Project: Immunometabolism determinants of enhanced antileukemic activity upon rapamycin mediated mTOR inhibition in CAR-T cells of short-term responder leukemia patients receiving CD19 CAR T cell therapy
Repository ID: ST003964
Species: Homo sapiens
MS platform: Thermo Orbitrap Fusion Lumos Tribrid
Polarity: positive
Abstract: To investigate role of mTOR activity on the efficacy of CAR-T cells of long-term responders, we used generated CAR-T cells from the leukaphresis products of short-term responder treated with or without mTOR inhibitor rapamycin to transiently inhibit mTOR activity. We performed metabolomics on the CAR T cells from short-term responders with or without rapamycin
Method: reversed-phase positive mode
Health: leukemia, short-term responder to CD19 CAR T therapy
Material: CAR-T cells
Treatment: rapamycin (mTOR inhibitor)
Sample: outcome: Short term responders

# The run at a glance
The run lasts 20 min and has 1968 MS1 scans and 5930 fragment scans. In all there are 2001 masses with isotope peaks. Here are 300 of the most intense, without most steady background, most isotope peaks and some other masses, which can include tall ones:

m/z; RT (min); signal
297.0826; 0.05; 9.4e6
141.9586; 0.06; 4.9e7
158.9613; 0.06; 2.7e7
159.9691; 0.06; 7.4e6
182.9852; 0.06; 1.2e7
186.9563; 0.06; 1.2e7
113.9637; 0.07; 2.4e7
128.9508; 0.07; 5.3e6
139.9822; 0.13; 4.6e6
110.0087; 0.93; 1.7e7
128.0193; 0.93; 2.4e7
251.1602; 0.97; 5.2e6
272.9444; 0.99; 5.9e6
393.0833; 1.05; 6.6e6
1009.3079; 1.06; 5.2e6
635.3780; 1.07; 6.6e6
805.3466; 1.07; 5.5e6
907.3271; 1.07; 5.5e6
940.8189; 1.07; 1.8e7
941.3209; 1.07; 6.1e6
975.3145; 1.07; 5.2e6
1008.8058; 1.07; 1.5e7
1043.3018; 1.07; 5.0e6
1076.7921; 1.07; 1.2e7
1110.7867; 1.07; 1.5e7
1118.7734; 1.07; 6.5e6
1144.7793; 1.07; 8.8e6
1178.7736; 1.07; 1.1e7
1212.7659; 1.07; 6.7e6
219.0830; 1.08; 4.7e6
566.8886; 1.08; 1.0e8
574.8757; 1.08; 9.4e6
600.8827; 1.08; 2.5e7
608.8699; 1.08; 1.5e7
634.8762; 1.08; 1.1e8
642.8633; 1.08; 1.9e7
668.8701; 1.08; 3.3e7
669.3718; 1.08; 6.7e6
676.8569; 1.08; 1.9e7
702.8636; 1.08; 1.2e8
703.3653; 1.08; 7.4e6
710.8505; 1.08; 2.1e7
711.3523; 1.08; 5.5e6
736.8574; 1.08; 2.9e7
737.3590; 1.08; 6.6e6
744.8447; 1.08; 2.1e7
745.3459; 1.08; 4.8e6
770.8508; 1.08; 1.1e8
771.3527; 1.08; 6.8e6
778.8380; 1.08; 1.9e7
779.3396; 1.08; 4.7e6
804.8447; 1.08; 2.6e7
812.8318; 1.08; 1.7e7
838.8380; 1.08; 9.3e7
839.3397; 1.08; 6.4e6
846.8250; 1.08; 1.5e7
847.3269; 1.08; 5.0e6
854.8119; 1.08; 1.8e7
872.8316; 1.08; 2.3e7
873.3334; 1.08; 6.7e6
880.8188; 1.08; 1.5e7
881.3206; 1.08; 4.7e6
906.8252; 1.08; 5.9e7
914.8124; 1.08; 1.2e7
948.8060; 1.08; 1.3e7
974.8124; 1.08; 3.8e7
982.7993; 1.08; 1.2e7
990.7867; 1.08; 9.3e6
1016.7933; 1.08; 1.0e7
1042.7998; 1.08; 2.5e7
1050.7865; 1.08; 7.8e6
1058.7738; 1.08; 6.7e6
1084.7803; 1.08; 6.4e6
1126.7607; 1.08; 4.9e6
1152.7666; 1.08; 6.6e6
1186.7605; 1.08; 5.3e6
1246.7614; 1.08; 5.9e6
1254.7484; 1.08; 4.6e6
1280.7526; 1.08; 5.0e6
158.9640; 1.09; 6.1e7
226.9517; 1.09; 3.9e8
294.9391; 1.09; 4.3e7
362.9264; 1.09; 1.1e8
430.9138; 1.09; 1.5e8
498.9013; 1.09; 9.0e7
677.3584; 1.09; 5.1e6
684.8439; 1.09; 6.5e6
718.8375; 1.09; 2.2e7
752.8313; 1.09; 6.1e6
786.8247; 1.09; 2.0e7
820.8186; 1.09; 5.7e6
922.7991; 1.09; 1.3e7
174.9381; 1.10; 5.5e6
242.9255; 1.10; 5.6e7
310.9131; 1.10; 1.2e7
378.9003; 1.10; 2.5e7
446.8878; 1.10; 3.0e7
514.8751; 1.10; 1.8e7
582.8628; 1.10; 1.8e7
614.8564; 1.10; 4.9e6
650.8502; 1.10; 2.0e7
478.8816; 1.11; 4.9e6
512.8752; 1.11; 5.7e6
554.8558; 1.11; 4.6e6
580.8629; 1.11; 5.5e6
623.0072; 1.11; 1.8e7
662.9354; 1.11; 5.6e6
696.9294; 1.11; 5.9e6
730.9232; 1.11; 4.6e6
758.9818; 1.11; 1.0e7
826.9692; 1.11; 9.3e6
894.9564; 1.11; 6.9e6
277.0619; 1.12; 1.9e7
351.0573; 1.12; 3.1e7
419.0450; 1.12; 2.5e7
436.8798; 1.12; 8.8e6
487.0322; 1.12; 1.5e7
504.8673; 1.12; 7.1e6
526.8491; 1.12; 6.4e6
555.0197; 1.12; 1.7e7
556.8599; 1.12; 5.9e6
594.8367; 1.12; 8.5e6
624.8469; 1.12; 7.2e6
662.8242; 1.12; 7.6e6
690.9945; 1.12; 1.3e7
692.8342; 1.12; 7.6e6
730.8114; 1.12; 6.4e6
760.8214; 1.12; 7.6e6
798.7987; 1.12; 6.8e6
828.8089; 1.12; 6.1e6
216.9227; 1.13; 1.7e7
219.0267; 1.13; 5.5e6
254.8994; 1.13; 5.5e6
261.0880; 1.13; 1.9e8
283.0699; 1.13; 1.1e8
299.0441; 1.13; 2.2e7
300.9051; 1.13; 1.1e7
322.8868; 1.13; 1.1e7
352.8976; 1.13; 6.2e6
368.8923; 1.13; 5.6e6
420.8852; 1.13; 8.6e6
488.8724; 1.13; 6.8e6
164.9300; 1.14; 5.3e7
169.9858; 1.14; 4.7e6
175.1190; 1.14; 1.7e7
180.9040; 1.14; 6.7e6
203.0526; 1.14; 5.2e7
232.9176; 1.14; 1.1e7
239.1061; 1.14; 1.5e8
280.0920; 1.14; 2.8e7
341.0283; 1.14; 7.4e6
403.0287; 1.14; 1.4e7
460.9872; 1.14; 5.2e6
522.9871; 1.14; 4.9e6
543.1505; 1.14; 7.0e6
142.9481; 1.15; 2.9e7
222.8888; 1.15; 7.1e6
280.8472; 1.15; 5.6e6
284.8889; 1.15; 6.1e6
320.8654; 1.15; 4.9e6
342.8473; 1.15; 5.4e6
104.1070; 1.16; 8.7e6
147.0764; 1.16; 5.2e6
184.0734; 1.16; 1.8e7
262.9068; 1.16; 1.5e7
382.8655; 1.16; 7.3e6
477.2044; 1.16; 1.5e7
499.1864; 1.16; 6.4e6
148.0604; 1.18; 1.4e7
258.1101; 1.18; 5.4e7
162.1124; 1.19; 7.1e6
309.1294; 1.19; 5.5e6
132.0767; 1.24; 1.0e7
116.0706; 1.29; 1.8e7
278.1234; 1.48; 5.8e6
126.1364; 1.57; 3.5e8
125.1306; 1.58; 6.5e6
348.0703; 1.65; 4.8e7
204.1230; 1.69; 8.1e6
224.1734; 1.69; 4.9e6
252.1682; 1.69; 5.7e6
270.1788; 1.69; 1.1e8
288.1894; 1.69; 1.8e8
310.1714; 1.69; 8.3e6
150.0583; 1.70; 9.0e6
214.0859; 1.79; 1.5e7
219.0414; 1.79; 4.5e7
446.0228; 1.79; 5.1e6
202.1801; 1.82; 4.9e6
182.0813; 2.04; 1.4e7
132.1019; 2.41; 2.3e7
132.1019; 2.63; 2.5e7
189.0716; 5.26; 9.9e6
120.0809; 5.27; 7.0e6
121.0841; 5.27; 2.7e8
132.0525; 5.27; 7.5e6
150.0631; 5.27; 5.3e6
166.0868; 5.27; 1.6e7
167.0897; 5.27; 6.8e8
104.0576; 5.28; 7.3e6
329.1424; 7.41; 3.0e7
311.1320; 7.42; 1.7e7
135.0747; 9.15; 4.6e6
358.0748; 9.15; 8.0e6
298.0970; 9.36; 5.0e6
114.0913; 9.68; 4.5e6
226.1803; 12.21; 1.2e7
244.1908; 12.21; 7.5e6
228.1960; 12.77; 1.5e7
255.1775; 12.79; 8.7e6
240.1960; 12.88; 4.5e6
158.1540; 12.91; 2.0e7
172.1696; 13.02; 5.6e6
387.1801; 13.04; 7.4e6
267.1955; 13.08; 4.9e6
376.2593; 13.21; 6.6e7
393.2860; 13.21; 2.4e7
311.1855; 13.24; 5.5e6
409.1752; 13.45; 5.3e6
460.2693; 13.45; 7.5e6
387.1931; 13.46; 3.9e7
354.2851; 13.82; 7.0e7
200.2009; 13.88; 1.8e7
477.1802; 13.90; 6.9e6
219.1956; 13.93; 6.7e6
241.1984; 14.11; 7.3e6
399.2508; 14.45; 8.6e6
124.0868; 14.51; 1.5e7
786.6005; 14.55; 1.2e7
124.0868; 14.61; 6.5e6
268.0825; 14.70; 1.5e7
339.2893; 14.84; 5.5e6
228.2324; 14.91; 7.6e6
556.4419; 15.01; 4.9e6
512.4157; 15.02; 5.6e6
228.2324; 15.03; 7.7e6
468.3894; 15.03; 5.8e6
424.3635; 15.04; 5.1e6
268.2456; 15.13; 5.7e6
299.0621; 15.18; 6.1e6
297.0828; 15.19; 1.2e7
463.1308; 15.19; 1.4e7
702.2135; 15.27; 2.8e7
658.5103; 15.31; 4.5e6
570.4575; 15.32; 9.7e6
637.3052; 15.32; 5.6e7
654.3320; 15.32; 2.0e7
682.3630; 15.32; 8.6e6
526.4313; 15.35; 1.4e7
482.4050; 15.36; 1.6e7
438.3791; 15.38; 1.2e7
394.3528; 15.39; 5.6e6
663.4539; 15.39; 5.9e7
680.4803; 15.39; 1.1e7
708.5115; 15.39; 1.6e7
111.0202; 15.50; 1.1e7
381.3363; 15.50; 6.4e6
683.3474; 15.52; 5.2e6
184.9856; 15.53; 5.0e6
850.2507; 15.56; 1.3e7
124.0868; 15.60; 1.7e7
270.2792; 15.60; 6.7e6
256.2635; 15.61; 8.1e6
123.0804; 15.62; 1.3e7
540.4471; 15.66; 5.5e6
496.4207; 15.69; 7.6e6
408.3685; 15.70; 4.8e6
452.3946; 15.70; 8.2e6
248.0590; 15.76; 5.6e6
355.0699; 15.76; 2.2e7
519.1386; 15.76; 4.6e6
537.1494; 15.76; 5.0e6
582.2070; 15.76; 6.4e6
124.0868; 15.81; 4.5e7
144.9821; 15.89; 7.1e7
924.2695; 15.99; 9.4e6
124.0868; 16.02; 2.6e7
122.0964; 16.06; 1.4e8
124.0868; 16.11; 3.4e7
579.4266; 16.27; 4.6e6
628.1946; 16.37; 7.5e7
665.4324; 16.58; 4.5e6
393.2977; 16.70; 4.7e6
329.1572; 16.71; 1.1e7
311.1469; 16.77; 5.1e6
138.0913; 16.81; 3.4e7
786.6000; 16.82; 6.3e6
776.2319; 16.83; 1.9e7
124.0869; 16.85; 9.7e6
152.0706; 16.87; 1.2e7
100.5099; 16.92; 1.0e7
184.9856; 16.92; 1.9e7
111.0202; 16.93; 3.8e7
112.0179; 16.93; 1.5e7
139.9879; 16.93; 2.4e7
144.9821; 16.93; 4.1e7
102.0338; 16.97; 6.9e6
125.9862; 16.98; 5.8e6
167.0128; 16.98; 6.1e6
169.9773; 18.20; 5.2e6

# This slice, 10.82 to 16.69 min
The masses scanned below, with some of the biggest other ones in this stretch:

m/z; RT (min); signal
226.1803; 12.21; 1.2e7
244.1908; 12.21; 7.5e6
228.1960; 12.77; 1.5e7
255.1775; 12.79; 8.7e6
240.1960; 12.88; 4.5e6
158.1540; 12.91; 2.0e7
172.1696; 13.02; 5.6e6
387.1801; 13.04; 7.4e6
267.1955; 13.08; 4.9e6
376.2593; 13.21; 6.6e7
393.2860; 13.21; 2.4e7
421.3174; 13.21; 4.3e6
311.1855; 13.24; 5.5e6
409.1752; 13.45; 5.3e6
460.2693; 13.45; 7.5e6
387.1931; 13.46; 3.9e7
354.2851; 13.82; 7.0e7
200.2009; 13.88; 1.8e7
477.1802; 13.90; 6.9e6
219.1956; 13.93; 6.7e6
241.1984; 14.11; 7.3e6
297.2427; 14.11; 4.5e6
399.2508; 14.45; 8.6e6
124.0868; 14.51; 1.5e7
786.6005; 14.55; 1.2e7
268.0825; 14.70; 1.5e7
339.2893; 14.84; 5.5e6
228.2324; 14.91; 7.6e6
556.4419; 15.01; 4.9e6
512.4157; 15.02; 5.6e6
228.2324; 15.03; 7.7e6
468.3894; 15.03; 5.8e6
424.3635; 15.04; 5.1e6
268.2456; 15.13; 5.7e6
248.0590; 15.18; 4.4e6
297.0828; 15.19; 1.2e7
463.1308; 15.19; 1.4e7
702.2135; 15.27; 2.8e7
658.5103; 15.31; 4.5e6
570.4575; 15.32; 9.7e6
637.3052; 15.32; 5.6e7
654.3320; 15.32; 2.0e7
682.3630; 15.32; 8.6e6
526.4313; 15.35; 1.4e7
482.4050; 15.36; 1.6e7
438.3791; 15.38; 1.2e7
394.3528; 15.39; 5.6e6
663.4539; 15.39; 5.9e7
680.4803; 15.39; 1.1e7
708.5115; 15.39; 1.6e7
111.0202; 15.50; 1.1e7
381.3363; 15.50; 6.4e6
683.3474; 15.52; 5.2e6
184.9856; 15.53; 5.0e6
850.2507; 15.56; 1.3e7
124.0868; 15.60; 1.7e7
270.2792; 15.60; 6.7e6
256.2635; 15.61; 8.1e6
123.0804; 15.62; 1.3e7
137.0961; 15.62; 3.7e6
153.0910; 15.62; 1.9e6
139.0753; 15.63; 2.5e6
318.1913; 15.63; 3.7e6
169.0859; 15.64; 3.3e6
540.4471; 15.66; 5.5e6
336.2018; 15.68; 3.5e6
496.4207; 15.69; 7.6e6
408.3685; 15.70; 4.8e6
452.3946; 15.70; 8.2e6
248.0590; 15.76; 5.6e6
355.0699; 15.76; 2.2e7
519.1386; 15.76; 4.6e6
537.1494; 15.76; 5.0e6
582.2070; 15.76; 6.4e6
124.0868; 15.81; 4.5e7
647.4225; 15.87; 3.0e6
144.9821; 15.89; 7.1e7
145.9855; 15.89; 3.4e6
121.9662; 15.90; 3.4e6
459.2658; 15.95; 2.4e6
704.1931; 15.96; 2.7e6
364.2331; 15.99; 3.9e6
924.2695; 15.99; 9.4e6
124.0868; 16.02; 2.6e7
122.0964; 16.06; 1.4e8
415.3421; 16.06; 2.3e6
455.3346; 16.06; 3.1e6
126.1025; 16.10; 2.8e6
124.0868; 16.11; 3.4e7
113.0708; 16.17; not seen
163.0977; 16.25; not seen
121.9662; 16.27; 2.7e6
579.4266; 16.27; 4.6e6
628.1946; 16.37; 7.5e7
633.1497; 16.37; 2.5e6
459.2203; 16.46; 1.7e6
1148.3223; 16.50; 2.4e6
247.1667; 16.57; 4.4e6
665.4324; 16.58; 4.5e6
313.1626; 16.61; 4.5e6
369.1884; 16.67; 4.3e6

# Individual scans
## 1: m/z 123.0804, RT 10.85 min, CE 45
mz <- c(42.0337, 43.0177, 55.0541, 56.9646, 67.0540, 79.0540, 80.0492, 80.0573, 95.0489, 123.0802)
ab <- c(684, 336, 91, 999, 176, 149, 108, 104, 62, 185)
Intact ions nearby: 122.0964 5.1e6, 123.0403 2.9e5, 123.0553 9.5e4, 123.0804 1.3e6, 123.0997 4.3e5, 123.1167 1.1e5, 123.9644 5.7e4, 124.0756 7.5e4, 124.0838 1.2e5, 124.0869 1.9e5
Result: Ion C8H11O+, likely [M+H]+ of C8H10O; structure open. Much of the strong signal is not assigned to this ion.

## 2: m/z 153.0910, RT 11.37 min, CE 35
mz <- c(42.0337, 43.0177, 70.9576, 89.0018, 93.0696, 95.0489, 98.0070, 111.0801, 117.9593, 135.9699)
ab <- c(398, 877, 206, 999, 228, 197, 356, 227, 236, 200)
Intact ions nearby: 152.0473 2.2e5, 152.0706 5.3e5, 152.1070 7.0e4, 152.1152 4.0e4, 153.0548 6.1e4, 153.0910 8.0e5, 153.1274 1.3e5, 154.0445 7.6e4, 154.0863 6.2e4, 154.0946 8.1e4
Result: The ion is C9H13O2+. Much of the strong signal is not assigned to this ion.

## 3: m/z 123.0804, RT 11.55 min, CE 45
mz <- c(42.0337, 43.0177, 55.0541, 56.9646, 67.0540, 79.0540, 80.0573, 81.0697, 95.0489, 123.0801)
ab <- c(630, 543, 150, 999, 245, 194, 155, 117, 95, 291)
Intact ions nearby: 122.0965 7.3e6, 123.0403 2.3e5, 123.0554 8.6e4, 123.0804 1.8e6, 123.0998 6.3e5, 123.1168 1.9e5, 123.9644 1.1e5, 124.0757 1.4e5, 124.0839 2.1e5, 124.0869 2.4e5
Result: Ion C8H11O+, likely [M+H]+ of C8H10O; structure open.

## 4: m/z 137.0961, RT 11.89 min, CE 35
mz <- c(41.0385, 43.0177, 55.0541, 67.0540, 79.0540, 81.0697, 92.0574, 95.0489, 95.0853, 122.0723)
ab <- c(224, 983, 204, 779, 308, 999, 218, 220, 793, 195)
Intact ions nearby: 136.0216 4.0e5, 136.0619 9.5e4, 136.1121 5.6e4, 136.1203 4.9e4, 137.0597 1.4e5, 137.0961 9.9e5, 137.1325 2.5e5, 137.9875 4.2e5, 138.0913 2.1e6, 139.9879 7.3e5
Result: Ion C9H13O+, likely [M+H]+ of C9H12O; structure open. Confidence 0.72.
Assigned peaks: 41.0385: C3H5+ (loss of C6H8O); 43.0177: C2H3O+ (loss of C7H10); 55.0541: C4H7+ (loss of C5H6O); 67.0540: C5H7+ (loss of C4H6O); 79.0540: C6H7+ (loss of C3H6O); 81.0697: C6H9+ (loss of C3H4O); 95.0489: C6H7O+ (loss of C3H6); 95.0853: C7H11+ (loss of C2H2O); 122.0723: C8H10O+•

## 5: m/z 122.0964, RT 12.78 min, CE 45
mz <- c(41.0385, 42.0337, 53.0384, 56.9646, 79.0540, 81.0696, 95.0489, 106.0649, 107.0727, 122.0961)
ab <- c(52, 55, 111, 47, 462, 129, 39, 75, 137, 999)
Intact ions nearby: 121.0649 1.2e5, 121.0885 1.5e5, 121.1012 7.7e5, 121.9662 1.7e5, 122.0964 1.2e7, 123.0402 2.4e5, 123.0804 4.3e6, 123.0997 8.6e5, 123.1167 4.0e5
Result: Ion C8H12N+, likely [M+H]+ of C8H11N; structure open. Confidence 0.98. Class: Pyridines and derivatives.
Candidates for C8H11N [M+H]+, with the chance of each: 2,4,6-Trimethylpyridine, Cc1cc(C)nc(C)c1, p=0.57; 2,3,6-trimethylpyridine, Cc1ccc(C)c(C)n1, p=0.05; none of these, p=0.38
Assigned peaks: 41.0385: C3H5+ (loss of C5H7N); 42.0337: C2H4N+ (loss of C6H8); 53.0384: C4H5+ (loss of C4H7N); 79.0540: C6H7+ (loss of C2H5N); 81.0696: C6H9+ (loss of C2H3N); 106.0649: C7H8N+ (loss of CH4); 107.0727: C7H9N+•; 122.0961: C8H12N+ precursor

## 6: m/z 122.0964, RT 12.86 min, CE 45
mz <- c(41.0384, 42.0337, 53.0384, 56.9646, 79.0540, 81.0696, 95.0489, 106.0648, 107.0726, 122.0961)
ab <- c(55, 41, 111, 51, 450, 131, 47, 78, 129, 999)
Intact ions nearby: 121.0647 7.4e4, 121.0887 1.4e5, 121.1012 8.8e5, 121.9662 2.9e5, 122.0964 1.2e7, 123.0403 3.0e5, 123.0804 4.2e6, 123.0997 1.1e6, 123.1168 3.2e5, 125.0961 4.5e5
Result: Ion C8H12N+, likely [M+H]+ of C8H11N; structure open. Confidence 0.98. Class: Pyridines and derivatives.
Candidates for C8H11N [M+H]+, with the chance of each: 2,4,6-Trimethylpyridine, Cc1cc(C)nc(C)c1, p=0.57; 2,3,6-trimethylpyridine, Cc1ccc(C)c(C)n1, p=0.05; none of these, p=0.38
Assigned peaks: 41.0384: C3H5+ (loss of C5H7N); 42.0337: C2H4N+ (loss of C6H8); 53.0384: C4H5+ (loss of C4H7N); 79.0540: C6H7+ (loss of C2H5N); 81.0696: C6H9+ (loss of C2H3N); 106.0648: C7H8N+ (loss of CH4); 107.0726: C7H9N+•; 122.0961: C8H12N+ precursor

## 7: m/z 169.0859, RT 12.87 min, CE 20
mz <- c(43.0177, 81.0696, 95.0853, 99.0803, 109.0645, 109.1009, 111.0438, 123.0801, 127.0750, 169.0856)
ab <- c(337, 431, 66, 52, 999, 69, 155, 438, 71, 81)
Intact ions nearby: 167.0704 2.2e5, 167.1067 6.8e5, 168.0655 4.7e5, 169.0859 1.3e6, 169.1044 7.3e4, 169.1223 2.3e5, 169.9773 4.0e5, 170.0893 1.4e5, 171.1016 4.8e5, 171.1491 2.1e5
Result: The ion is C9H13O3+. Confidence 1.00.
Assigned peaks: 43.0177: C2H3O+ (loss of C7H10O2); 81.0696: C6H9+ (loss of C3H4O3); 95.0853: C7H11+ (loss of C2H2O3); 99.0803: C6H11O+ (loss of C3H2O2); 109.0645: C7H9O+ (loss of C2H4O2); 111.0438: C6H7O2+ (loss of C3H6O); 123.0801: C8H11O+ (loss of CH2O2); 127.0750: C7H11O2+ (loss of C2H2O); 169.0856: C9H13O3+ precursor

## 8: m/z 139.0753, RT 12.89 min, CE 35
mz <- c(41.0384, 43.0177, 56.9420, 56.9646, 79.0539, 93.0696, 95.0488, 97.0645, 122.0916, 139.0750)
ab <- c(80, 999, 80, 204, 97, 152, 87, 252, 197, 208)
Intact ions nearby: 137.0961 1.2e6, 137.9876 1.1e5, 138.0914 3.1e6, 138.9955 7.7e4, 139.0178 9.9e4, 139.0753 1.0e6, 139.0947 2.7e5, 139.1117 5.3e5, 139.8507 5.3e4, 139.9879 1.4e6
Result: Ion C8H11O2+, likely [M+H]+ of C8H10O2; structure open. Confidence 0.93.
Candidates for C8H10O2 [M+H]+, with the chance of each: 3-Acetyl-2,5-dimethylfuran, CC(=O)c1cc(C)oc1C, p=0.36; 2-Acetyl-3,5-dimethylfuran, CC(=O)c1oc(C)cc1C, p=0.04; 1-(4-methylfuran-2-yl)propan-2-one, CC(=O)Cc1cc(C)co1, p=0.03; none of these, p=0.57
Assigned peaks: 41.0384: C3H5+ (loss of C5H6O2); 43.0177: C2H3O+ (loss of C6H8O); 79.0539: C6H7+ (loss of C2H4O2); 93.0696: C7H9+ (loss of CH2O2); 95.0488: C6H7O+ (loss of C2H4O); 97.0645: C6H9O+ (loss of C2H2O); 139.0750: C8H11O2+ precursor

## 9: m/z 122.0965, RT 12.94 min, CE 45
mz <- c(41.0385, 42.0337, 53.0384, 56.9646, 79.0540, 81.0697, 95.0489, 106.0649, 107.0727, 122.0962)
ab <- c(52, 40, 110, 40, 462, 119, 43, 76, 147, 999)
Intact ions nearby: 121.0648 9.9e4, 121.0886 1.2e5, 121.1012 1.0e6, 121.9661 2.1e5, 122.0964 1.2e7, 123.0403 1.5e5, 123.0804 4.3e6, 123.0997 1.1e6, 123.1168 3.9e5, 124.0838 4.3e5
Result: Ion C8H12N+, likely [M+H]+ of C8H11N; structure open. Confidence 0.98. Class: Pyridines and derivatives.
Candidates for C8H11N [M+H]+, with the chance of each: 2,4,6-Trimethylpyridine, Cc1cc(C)nc(C)c1, p=0.57; 2,3,6-trimethylpyridine, Cc1ccc(C)c(C)n1, p=0.05; none of these, p=0.38
Assigned peaks: 41.0385: C3H5+ (loss of C5H7N); 42.0337: C2H4N+ (loss of C6H8); 53.0384: C4H5+ (loss of C4H7N); 79.0540: C6H7+ (loss of C2H5N); 81.0697: C6H9+ (loss of C2H3N); 106.0649: C7H8N+ (loss of CH4); 107.0727: C7H9N+•; 122.0962: C8H12N+ precursor

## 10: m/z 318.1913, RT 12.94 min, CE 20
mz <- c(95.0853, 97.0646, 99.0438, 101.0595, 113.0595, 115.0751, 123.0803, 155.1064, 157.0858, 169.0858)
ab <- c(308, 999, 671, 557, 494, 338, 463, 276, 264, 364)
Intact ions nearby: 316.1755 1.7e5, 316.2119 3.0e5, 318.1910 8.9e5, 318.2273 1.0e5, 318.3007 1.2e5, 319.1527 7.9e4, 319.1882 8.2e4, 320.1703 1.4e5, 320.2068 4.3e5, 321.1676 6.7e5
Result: The ion is C15H28NO6+. Confidence 0.97.
Assigned peaks: 95.0853: C7H11+; 97.0646: C6H9O+; 99.0438: C5H7O2+; 101.0595: C5H9O2+; 113.0595: C6H9O2+; 115.0751: C6H11O2+; 123.0803: C8H11O+ (loss of C7H17NO5); 155.1064: C9H15O2+ (loss of C6H13NO4); 157.0858: C8H13O3+ (loss of C7H15NO3); 169.0858: C9H13O3+ (loss of C6H15NO3)

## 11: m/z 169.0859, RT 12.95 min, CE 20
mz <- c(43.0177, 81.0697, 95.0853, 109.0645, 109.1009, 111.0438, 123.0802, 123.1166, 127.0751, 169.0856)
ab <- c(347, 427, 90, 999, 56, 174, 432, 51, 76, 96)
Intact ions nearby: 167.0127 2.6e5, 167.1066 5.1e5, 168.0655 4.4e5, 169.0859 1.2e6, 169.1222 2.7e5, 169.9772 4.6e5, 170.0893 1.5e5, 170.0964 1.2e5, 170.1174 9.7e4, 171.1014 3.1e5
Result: Comes out with scan 10, whose fragments include this mass, so it may be a piece formed before the scan. Without that clue: The ion is C9H13O3+. Confidence 1.00.
Assigned peaks: 43.0177: C2H3O+ (loss of C7H10O2); 81.0697: C6H9+ (loss of C3H4O3); 95.0853: C7H11+ (loss of C2H2O3); 109.0645: C7H9O+ (loss of C2H4O2); 111.0438: C6H7O2+ (loss of C3H6O); 123.0802: C8H11O+ (loss of CH2O2); 127.0751: C7H11O2+ (loss of C2H2O); 169.0856: C9H13O3+ precursor

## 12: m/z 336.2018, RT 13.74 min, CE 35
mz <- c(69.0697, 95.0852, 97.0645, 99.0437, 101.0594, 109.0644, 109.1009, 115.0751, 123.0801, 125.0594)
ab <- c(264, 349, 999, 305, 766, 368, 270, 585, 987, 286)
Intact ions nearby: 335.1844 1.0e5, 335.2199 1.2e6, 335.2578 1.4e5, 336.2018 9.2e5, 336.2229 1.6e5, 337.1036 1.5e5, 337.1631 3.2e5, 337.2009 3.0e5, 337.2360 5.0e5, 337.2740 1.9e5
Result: Ion C15H30NO7+, likely [M+NH4]+ of C15H26O7; structure open. Confidence 0.86.
Assigned peaks: 69.0697: C5H9+; 95.0852: C7H11+; 97.0645: C6H9O+; 99.0437: C5H7O2+; 101.0594: C5H9O2+; 109.0644: C7H9O+; 109.1009: C8H13+; 115.0751: C6H11O2+; 123.0801: C8H11O+; 125.0594: C7H9O2+

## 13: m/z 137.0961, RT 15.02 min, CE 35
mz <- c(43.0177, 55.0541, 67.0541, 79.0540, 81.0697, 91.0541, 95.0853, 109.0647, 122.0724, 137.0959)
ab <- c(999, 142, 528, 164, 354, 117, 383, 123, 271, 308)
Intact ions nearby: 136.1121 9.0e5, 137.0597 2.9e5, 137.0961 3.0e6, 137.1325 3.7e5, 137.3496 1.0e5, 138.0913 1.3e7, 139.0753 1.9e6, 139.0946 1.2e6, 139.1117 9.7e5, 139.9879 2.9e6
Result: The ion is C9H13O+. Confidence 1.00.
Assigned peaks: 43.0177: C2H3O+ (loss of C7H10); 55.0541: C4H7+ (loss of C5H6O); 67.0541: C5H7+ (loss of C4H6O); 79.0540: C6H7+ (loss of C3H6O); 81.0697: C6H9+ (loss of C3H4O); 91.0541: C7H7+ (loss of C2H6O); 95.0853: C7H11+ (loss of C2H2O); 109.0647: C7H9O+ (loss of C2H4); 122.0724: C8H10O+•; 137.0959: C9H13O+ precursor

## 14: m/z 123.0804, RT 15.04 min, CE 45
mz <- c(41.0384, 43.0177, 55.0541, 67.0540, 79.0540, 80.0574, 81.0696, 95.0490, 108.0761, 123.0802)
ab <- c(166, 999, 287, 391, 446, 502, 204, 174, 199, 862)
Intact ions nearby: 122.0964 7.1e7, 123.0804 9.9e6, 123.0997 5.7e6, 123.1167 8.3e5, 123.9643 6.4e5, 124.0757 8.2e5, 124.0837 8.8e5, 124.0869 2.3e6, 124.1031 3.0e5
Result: The ion is C8H11O+. Confidence 1.00.
Assigned peaks: 41.0384: C3H5+ (loss of C5H6O); 43.0177: C2H3O+ (loss of C6H8); 55.0541: C4H7+ (loss of C4H4O); 67.0540: C5H7+ (loss of C3H4O); 79.0540: C6H7+ (loss of C2H4O); 81.0696: C6H9+ (loss of C2H2O); 95.0490: C6H7O+ (loss of C2H4); 123.0802: C8H11O+ precursor

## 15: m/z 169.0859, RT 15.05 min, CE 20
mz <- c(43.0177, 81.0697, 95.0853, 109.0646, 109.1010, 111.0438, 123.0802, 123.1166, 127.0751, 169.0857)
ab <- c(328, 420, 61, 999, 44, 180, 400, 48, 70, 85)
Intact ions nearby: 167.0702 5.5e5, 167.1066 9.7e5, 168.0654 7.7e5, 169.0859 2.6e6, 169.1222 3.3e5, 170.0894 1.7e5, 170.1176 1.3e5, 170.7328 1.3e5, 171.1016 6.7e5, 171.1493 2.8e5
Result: This mass peaks at the same time as that of scan 10, whose fragments include this mass, so it may be a piece broken off in the ion source. Without that clue: The ion is C9H13O3+. Confidence 1.00.
Assigned peaks: 43.0177: C2H3O+ (loss of C7H10O2); 81.0697: C6H9+ (loss of C3H4O3); 95.0853: C7H11+ (loss of C2H2O3); 109.0646: C7H9O+ (loss of C2H4O2); 111.0438: C6H7O2+ (loss of C3H6O); 123.0802: C8H11O+ (loss of CH2O2); 127.0751: C7H11O2+ (loss of C2H2O); 169.0857: C9H13O3+ precursor

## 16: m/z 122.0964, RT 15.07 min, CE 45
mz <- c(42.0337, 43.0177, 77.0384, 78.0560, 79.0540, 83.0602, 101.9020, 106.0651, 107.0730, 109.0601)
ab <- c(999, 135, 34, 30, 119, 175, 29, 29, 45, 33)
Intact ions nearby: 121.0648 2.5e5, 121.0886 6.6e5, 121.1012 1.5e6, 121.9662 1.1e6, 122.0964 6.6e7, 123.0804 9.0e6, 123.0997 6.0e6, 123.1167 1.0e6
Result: Ion C8H12N+, likely [M+H]+ of C8H11N; structure open. Confidence 0.91.
Candidates for C8H11N [M+H]+, with the chance of each: 2,4,6-Trimethylpyridine, Cc1cc(C)nc(C)c1, p=0.11; none of these, p=0.89
Assigned peaks: 42.0337: C2H4N+ (loss of C6H8); 79.0540: C6H7+ (loss of C2H5N)

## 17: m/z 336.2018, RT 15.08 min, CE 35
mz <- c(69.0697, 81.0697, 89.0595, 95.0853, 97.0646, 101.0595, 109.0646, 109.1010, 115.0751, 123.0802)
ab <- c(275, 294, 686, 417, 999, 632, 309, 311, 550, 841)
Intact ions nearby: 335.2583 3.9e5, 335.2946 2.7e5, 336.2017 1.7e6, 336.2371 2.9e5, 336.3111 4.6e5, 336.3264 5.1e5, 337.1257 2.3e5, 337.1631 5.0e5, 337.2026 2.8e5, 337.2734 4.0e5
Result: Ion C15H30NO7+, likely [M+NH4]+ of C15H26O7; structure open. Confidence 0.77.
Assigned peaks: 69.0697: C5H9+; 81.0697: C6H9+; 89.0595: C4H9O2+; 95.0853: C7H11+; 97.0646: C6H9O+; 101.0595: C5H9O2+; 109.0646: C7H9O+; 109.1010: C8H13+; 115.0751: C6H11O2+; 123.0802: C8H11O+

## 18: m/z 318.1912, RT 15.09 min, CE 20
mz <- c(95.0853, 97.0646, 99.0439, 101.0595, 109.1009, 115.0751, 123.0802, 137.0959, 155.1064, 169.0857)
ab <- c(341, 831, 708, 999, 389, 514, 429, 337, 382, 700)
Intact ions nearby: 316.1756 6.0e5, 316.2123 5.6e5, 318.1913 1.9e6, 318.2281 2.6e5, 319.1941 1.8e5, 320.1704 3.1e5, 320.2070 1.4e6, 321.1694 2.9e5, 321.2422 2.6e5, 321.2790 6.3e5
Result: The ion is C15H28NO6+. Confidence 0.94.
Assigned peaks: 95.0853: C7H11+; 97.0646: C6H9O+; 99.0439: C5H7O2+; 101.0595: C5H9O2+; 109.1009: C8H13+; 115.0751: C6H11O2+; 123.0802: C8H11O+ (loss of C7H17NO5); 137.0959: C9H13O+ (loss of C6H15NO5); 155.1064: C9H15O2+ (loss of C6H13NO4); 169.0857: C9H13O3+ (loss of C6H15NO3)

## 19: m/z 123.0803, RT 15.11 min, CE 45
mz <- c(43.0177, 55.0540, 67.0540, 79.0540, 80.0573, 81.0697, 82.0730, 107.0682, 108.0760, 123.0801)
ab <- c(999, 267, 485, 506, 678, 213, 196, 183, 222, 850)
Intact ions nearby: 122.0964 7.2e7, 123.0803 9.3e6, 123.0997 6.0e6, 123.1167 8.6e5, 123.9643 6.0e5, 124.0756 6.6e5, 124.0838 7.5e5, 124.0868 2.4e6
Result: The ion is C8H11O+. Confidence 1.00.
Assigned peaks: 43.0177: C2H3O+ (loss of C6H8); 55.0540: C4H7+ (loss of C4H4O); 67.0540: C5H7+ (loss of C3H4O); 79.0540: C6H7+ (loss of C2H4O); 81.0697: C6H9+ (loss of C2H2O); 123.0801: C8H11O+ precursor

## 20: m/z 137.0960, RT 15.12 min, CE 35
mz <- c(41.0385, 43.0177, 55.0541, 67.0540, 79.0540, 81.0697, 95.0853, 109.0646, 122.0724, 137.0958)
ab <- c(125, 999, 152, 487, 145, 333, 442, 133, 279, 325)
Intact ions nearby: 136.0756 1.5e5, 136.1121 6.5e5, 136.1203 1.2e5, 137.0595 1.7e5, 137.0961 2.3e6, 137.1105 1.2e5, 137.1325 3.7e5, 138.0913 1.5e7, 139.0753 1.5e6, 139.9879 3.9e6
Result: Comes out with scan 18, whose fragments include this mass, so it may be a piece broken off in the ion source. Without that clue: The ion is C9H13O+. Confidence 1.00.
Assigned peaks: 41.0385: C3H5+ (loss of C6H8O); 43.0177: C2H3O+ (loss of C7H10); 55.0541: C4H7+ (loss of C5H6O); 67.0540: C5H7+ (loss of C4H6O); 79.0540: C6H7+ (loss of C3H6O); 81.0697: C6H9+ (loss of C3H4O); 95.0853: C7H11+ (loss of C2H2O); 109.0646: C7H9O+ (loss of C2H4); 122.0724: C8H10O+•; 137.0958: C9H13O+ precursor

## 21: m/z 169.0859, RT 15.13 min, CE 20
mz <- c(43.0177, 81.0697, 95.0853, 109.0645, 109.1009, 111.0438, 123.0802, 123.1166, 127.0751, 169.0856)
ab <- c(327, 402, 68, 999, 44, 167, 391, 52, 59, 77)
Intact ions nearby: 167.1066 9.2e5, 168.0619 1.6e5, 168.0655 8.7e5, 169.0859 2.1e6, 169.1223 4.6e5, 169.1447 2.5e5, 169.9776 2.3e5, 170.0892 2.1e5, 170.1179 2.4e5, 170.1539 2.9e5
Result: This mass peaks at the same time as that of scan 10, which has this ion among its fragments, so it may be a piece formed before the scan. From this scan alone: The ion is C9H13O3+. Confidence 1.00.
Assigned peaks: 43.0177: C2H3O+ (loss of C7H10O2); 81.0697: C6H9+ (loss of C3H4O3); 95.0853: C7H11+ (loss of C2H2O3); 109.0645: C7H9O+ (loss of C2H4O2); 111.0438: C6H7O2+ (loss of C3H6O); 123.0802: C8H11O+ (loss of CH2O2); 127.0751: C7H11O2+ (loss of C2H2O); 169.0856: C9H13O3+ precursor

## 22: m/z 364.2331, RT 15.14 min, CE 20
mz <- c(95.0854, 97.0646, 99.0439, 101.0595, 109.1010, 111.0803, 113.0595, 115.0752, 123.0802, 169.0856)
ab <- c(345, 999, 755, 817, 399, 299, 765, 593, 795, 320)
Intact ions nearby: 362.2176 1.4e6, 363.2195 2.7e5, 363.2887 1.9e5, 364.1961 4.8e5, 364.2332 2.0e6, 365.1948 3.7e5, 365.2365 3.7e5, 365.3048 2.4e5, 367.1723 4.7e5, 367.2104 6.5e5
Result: The ion is C17H34NO7+. Confidence 0.99.
Assigned peaks: 95.0854: C7H11+; 97.0646: C6H9O+; 99.0439: C5H7O2+; 101.0595: C5H9O2+; 109.1010: C8H13+; 111.0803: C7H11O+; 113.0595: C6H9O2+; 115.0752: C6H11O2+; 123.0802: C8H11O+; 169.0856: C9H13O3+

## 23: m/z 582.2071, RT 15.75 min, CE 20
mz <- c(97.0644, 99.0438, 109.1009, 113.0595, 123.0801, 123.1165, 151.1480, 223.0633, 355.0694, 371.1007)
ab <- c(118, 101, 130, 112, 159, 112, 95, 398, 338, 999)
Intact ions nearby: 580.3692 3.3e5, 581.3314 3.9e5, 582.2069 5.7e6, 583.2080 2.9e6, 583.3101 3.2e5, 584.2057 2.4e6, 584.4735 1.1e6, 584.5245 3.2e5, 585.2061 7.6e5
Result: Low-mass fragments fit 151.1480 C11H19+, 123.1165 C9H15+, 123.0801 C8H11O+, 113.0595 C6H9O2+, 109.1009 C8H13+, 99.0438 C5H7O2+, 97.0644 C6H9O+.

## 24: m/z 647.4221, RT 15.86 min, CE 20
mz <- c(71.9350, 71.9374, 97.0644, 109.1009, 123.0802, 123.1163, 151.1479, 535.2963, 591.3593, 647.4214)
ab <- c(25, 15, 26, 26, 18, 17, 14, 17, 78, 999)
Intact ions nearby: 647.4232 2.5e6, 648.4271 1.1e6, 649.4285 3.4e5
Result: Losses from the precursor: C4H8 to 591.3593. Low-mass fragments fit 151.1479 C11H19+, 123.1163 C9H15+, 123.0802 C8H11O+, 109.1009 C8H13+, 97.0644 C6H9O+.

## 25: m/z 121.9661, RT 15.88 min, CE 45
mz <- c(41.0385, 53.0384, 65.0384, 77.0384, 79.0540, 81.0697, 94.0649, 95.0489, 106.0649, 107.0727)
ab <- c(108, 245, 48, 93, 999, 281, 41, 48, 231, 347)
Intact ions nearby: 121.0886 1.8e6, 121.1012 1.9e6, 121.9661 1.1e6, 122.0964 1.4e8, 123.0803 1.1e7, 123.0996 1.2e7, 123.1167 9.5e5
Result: Unassigned. The spectrum may be mixed.

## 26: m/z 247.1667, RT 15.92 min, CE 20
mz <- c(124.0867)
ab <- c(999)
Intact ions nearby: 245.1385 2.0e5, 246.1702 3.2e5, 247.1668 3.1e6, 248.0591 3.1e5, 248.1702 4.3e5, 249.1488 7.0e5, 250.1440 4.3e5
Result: Best ion formula, uncertain: C12H19N6+. Confidence 0.70.
Assigned peaks: 124.0867: C6H10N3+ (loss of C6H9N3)

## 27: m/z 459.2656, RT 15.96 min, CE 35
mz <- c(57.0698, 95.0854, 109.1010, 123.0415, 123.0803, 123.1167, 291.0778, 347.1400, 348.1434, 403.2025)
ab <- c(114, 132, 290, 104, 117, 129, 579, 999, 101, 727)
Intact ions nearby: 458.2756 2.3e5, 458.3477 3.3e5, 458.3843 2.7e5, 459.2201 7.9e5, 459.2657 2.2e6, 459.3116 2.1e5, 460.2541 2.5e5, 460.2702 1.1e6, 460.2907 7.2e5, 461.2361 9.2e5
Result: Losses from the precursor: C4H8 to 403.2025. Low-mass fragments fit 123.1167 C9H15+, 123.0803 C8H11O+, 109.1010 C8H13+, 95.0854 C7H11+, 57.0698 C4H9+.

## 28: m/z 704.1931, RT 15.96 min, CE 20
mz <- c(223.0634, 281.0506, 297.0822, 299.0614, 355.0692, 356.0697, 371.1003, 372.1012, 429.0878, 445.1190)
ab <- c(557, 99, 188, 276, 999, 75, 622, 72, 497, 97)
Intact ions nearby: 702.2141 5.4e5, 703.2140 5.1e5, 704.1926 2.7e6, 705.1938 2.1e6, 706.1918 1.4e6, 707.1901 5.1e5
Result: Reads as siloxane background ion. Confidence 0.95.

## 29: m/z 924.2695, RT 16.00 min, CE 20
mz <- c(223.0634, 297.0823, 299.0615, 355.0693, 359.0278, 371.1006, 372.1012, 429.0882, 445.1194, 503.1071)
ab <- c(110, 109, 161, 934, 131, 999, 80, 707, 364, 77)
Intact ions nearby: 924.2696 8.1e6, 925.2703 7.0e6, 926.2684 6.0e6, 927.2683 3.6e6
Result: Reads as siloxane background ion. Confidence 0.95.

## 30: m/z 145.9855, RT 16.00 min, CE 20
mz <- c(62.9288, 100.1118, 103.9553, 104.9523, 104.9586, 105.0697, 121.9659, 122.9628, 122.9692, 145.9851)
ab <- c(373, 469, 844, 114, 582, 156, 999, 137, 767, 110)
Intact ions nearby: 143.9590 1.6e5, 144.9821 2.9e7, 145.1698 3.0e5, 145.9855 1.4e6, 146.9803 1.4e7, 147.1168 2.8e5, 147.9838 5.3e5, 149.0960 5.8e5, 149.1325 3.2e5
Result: Reads as inorganic or metal-containing ion. Confidence 0.80.

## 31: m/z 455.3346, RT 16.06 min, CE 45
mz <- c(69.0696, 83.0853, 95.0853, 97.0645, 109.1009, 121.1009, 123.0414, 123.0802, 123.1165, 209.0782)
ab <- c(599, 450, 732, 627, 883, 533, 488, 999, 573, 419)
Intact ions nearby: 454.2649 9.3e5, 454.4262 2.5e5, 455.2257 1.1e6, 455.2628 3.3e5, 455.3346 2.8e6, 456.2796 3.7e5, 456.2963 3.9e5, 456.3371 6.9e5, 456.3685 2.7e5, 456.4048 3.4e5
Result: Candidate ion formulas, none certain: C24H48NaO6+, score 0.31. Low-mass fragments fit 123.1165 C9H15+, 123.0802 C8H11O+, 121.1009 C9H13+, 109.1009 C8H13+, 97.0645 C6H9O+, 95.0853 C7H11+, 83.0853 C6H11+, 69.0696 C5H9+.

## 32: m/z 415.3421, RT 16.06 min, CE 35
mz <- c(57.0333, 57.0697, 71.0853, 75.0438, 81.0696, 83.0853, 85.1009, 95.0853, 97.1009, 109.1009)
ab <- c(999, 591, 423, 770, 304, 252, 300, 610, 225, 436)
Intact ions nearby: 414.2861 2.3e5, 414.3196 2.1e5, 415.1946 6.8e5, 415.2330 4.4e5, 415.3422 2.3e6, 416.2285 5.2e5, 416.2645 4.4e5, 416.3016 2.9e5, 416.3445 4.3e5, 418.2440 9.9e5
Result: Ion C24H47O5+, likely [M+H]+ of C24H46O5; structure open. Confidence 0.78. Class: Glycerolipids.
Candidates for C24H48O6 [M+H-H2O]+, with the chance of each: 3-(2,3-Dihydroxypropoxy)-2-hydroxypropyl stearate, CCCCCCCCCCCCCCCCCC(=O)OCC(O)COCC(O)CO, p=0.11; [2-(2,3-dihydroxypropoxy)-3-hydroxypropyl] octadecanoate, CCCCCCCCCCCCCCCCCC(=O)OCC(CO)OCC(O)CO, p=0.03; none of these, p=0.86
Assigned peaks: 57.0333: C3H5O+; 57.0697: C4H9+; 71.0853: C5H11+; 75.0438: C3H7O2+; 81.0696: C6H9+; 83.0853: C6H11+; 85.1009: C6H13+; 95.0853: C7H11+; 97.1009: C7H13+; 109.1009: C8H13+

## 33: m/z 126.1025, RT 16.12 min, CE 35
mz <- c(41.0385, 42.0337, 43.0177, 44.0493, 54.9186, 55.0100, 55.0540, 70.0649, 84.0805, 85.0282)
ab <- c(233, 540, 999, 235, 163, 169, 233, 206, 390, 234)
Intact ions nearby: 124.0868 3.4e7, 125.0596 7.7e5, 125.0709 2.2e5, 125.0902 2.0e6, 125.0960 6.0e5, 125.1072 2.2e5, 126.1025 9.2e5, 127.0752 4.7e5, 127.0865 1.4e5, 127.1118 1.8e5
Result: The ion is C6H12N3+. Confidence 0.99.
Assigned peaks: 41.0385: C3H5+ (loss of C3H7N3); 42.0337: C2H4N+ (loss of C4H8N2); 44.0493: C2H6N+ (loss of C4H6N2); 55.0540: C4H7+ (loss of C2H5N3); 70.0649: C4H8N+ (loss of C2H4N2); 84.0805: C5H10N+ (loss of CH2N2)

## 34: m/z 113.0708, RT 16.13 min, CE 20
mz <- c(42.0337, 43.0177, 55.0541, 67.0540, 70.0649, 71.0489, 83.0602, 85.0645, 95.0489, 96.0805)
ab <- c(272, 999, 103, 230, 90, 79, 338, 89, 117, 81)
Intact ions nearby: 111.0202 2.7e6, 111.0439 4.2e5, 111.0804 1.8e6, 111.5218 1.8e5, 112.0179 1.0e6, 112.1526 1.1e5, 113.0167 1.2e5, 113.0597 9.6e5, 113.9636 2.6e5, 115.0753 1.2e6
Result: Ion C5H9N2O+, likely [M+H]+ of C5H8N2O; structure open. Confidence 0.89.
Assigned peaks: 42.0337: C2H4N+ (loss of C3H5NO); 43.0177: C2H3O+ (loss of C3H6N2); 55.0541: C4H7+ (loss of CH2N2O); 70.0649: C4H8N+ (loss of HNCO); 71.0489: C4H7O+ (loss of CH2N2); 83.0602: C4H7N2+ (loss of CH2O)

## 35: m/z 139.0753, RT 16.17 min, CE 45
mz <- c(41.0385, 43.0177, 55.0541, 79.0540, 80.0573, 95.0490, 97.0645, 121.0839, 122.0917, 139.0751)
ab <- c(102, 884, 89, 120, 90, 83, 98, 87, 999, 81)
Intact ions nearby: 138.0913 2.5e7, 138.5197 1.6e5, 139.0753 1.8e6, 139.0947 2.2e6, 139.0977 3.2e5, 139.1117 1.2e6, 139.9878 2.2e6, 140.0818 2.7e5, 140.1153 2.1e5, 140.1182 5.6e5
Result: Ion C8H11O2+, likely [M+H]+ of C8H10O2; structure open. Confidence 0.73. The spectrum may be mixed.
Candidates for C8H10O2 [M+H]+, with the chance of each: 2-Acetyl-3,5-dimethylfuran, CC(=O)c1oc(C)cc1C, p=0.07; 3-Acetyl-2,5-dimethylfuran, CC(=O)c1cc(C)oc1C, p=0.03; 1-(4,5-dimethylfuran-2-yl)ethanone, CC(=O)c1cc(C)c(C)o1, p=0.03; none of these, p=0.87
Assigned peaks: 41.0385: C3H5+ (loss of C5H6O2); 43.0177: C2H3O+ (loss of C6H8O); 55.0541: C4H7+ (loss of C4H4O2); 79.0540: C6H7+ (loss of C2H4O2); 95.0490: C6H7O+ (loss of C2H4O); 97.0645: C6H9O+ (loss of C2H2O); 139.0751: C8H11O2+ precursor

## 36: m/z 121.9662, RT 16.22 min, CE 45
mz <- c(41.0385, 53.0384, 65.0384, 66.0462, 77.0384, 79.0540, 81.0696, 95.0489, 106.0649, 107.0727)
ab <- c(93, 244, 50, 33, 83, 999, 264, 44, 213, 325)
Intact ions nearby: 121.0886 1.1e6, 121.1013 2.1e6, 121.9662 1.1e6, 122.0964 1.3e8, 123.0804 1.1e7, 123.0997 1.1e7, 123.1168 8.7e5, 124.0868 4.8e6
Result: Unassigned. The spectrum may be mixed.

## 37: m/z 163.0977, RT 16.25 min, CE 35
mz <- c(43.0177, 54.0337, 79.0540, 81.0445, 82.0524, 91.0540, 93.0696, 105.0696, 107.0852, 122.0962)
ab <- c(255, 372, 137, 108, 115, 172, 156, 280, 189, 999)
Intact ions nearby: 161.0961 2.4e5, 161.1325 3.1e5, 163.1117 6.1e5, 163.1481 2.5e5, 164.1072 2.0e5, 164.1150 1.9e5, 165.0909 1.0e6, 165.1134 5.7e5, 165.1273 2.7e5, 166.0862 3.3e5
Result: Best ion formula, uncertain: C8H11N4+. This spectrum alone may not be enough to confirm it.

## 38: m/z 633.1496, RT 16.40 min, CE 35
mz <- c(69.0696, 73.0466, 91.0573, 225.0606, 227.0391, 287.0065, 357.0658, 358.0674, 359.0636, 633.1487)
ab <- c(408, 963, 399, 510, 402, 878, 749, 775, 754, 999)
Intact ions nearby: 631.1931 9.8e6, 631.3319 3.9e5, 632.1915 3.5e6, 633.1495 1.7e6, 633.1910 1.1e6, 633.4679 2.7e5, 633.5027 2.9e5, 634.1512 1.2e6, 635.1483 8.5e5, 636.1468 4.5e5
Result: Low-mass fragments fit 69.0696 C5H9+.

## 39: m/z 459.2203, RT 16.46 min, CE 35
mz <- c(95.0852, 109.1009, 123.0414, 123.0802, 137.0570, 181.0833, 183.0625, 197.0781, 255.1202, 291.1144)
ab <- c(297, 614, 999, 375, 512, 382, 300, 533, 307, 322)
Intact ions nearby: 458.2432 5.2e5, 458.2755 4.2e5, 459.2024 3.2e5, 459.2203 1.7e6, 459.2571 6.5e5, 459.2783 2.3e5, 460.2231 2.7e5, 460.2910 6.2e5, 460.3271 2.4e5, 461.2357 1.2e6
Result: Ion C20H36NaO10+, likely [M+Na]+ of C20H36O10; structure open. Confidence 0.73.
Assigned peaks: 95.0852: C7H11+; 109.1009: C8H13+; 123.0414: C5H8NaO2+; 123.0802: C8H11O+; 137.0570: C6H10NaO2+; 181.0833: C8H14NaO3+; 183.0625: C7H12NaO4+; 197.0781: C8H14NaO4+; 255.1202: C11H20NaO5+

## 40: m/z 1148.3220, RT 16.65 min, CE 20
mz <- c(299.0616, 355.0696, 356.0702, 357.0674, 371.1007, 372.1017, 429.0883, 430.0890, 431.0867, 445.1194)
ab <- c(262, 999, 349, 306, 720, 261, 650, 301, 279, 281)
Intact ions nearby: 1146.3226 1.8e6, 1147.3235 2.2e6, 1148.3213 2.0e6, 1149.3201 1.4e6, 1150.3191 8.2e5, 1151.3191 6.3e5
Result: Reads as siloxane background ion. Confidence 0.95.

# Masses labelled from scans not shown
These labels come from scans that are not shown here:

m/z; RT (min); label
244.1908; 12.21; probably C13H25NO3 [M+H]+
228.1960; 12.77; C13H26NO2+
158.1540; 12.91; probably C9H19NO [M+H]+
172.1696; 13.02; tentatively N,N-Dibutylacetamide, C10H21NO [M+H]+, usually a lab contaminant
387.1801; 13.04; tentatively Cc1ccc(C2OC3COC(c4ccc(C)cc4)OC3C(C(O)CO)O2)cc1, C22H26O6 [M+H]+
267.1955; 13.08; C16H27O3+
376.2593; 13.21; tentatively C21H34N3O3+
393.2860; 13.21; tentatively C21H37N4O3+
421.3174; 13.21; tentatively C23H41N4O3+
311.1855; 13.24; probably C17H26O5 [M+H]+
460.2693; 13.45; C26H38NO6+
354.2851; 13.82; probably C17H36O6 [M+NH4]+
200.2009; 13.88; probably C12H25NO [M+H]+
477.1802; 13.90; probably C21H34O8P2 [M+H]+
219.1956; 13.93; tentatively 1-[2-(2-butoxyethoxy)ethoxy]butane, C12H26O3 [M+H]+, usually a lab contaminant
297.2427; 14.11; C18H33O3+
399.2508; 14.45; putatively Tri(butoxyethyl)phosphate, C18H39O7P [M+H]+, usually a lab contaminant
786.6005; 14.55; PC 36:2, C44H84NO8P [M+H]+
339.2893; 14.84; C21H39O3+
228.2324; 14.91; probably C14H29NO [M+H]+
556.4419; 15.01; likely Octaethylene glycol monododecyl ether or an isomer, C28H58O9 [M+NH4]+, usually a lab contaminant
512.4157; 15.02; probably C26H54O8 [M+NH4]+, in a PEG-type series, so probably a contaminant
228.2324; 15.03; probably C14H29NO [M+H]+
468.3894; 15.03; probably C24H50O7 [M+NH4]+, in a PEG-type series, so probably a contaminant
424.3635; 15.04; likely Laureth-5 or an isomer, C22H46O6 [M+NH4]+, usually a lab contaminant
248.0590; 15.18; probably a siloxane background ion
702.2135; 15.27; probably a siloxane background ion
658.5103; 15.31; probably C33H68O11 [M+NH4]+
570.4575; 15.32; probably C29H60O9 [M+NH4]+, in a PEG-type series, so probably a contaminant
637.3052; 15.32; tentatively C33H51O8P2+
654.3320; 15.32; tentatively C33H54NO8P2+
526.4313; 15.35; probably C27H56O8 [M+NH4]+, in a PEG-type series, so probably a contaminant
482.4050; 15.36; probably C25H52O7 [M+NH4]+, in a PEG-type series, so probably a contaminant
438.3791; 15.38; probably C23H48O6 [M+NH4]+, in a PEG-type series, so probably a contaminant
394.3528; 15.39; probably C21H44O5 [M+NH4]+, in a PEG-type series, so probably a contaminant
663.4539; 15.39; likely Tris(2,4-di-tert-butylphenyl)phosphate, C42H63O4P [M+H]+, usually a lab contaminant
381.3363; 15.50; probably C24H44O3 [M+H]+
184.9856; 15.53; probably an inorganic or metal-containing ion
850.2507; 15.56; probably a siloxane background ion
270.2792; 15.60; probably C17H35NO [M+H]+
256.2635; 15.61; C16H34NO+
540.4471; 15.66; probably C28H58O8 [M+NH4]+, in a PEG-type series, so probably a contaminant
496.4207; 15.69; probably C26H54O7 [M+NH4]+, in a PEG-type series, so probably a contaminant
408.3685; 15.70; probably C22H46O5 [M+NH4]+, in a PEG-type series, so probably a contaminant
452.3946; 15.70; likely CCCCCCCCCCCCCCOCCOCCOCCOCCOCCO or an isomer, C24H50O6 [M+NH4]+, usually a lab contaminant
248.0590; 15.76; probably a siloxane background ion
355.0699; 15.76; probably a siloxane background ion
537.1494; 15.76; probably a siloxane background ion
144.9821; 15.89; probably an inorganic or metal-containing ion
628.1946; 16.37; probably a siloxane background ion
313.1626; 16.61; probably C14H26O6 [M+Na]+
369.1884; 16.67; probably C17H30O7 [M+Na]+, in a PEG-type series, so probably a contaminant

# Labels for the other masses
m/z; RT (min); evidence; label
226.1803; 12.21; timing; probably [M+H-H2O]+ of the molecule that gives 244.1908 (C13H25NO3)
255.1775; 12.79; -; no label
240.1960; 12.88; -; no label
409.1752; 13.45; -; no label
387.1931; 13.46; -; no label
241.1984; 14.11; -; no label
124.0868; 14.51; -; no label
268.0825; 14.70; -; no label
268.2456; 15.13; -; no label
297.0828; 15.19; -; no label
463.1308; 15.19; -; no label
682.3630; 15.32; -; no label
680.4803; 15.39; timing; probably [M+NH4]+ of the molecule that gives 663.4539 (likely Tris(2,4-di-tert-butylphenyl)phosphate), usually a lab contaminant
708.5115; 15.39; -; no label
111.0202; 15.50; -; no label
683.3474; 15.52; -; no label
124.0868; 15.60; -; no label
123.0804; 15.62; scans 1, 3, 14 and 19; probably C8H10O [M+H]+ (the spectrum may be mixed)
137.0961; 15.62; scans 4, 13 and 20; probably C9H12O [M+H]+
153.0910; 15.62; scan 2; probably C9H13O2+ (the spectrum may be mixed)
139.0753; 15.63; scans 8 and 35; probably C8H10O2 [M+H]+
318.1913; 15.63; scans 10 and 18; C15H28NO6+
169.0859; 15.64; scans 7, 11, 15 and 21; C9H13O3+
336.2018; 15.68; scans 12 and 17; probably C15H26O7 [M+NH4]+
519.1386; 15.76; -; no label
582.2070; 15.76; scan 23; no label
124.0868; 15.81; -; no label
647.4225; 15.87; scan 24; no label
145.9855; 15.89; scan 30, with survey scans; probably an isotope peak of 144.9821
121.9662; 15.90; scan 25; no label
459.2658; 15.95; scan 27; no label
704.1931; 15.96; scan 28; probably a siloxane background ion
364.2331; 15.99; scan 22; C17H34NO7+
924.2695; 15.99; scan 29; probably a siloxane background ion
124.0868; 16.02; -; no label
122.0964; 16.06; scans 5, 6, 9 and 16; probably C8H11N [M+H]+
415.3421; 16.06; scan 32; probably C24H46O5 [M+H]+
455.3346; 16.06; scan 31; no label
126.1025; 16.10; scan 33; C6H12N3+
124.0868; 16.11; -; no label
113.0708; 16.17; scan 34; probably C5H8N2O [M+H]+ (not in the survey scan, so doubtful)
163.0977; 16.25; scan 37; tentatively C8H11N4+ (not in the survey scan, so doubtful)
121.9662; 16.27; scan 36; no label
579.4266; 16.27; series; probably an ethoxylated polymer, in a series with steps of C2H4O
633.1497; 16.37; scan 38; no label
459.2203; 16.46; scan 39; probably C20H36O10 [M+Na]+
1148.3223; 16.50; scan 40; probably a siloxane background ion
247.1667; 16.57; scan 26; tentatively C12H19N6+
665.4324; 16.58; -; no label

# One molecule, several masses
- At 12.21 min, 2 masses probably come from one molecule, C13H25NO3: 244.1908 [M+H]+ and 226.1803 [M+H-H2O]+.
- At 15.39 min, 2 masses probably come from one molecule, likely Tris(2,4-di-tert-butylphenyl)phosphate (C42H63O4P), usually a lab contaminant: 663.4539 [M+H]+ and 680.4803 [M+NH4]+.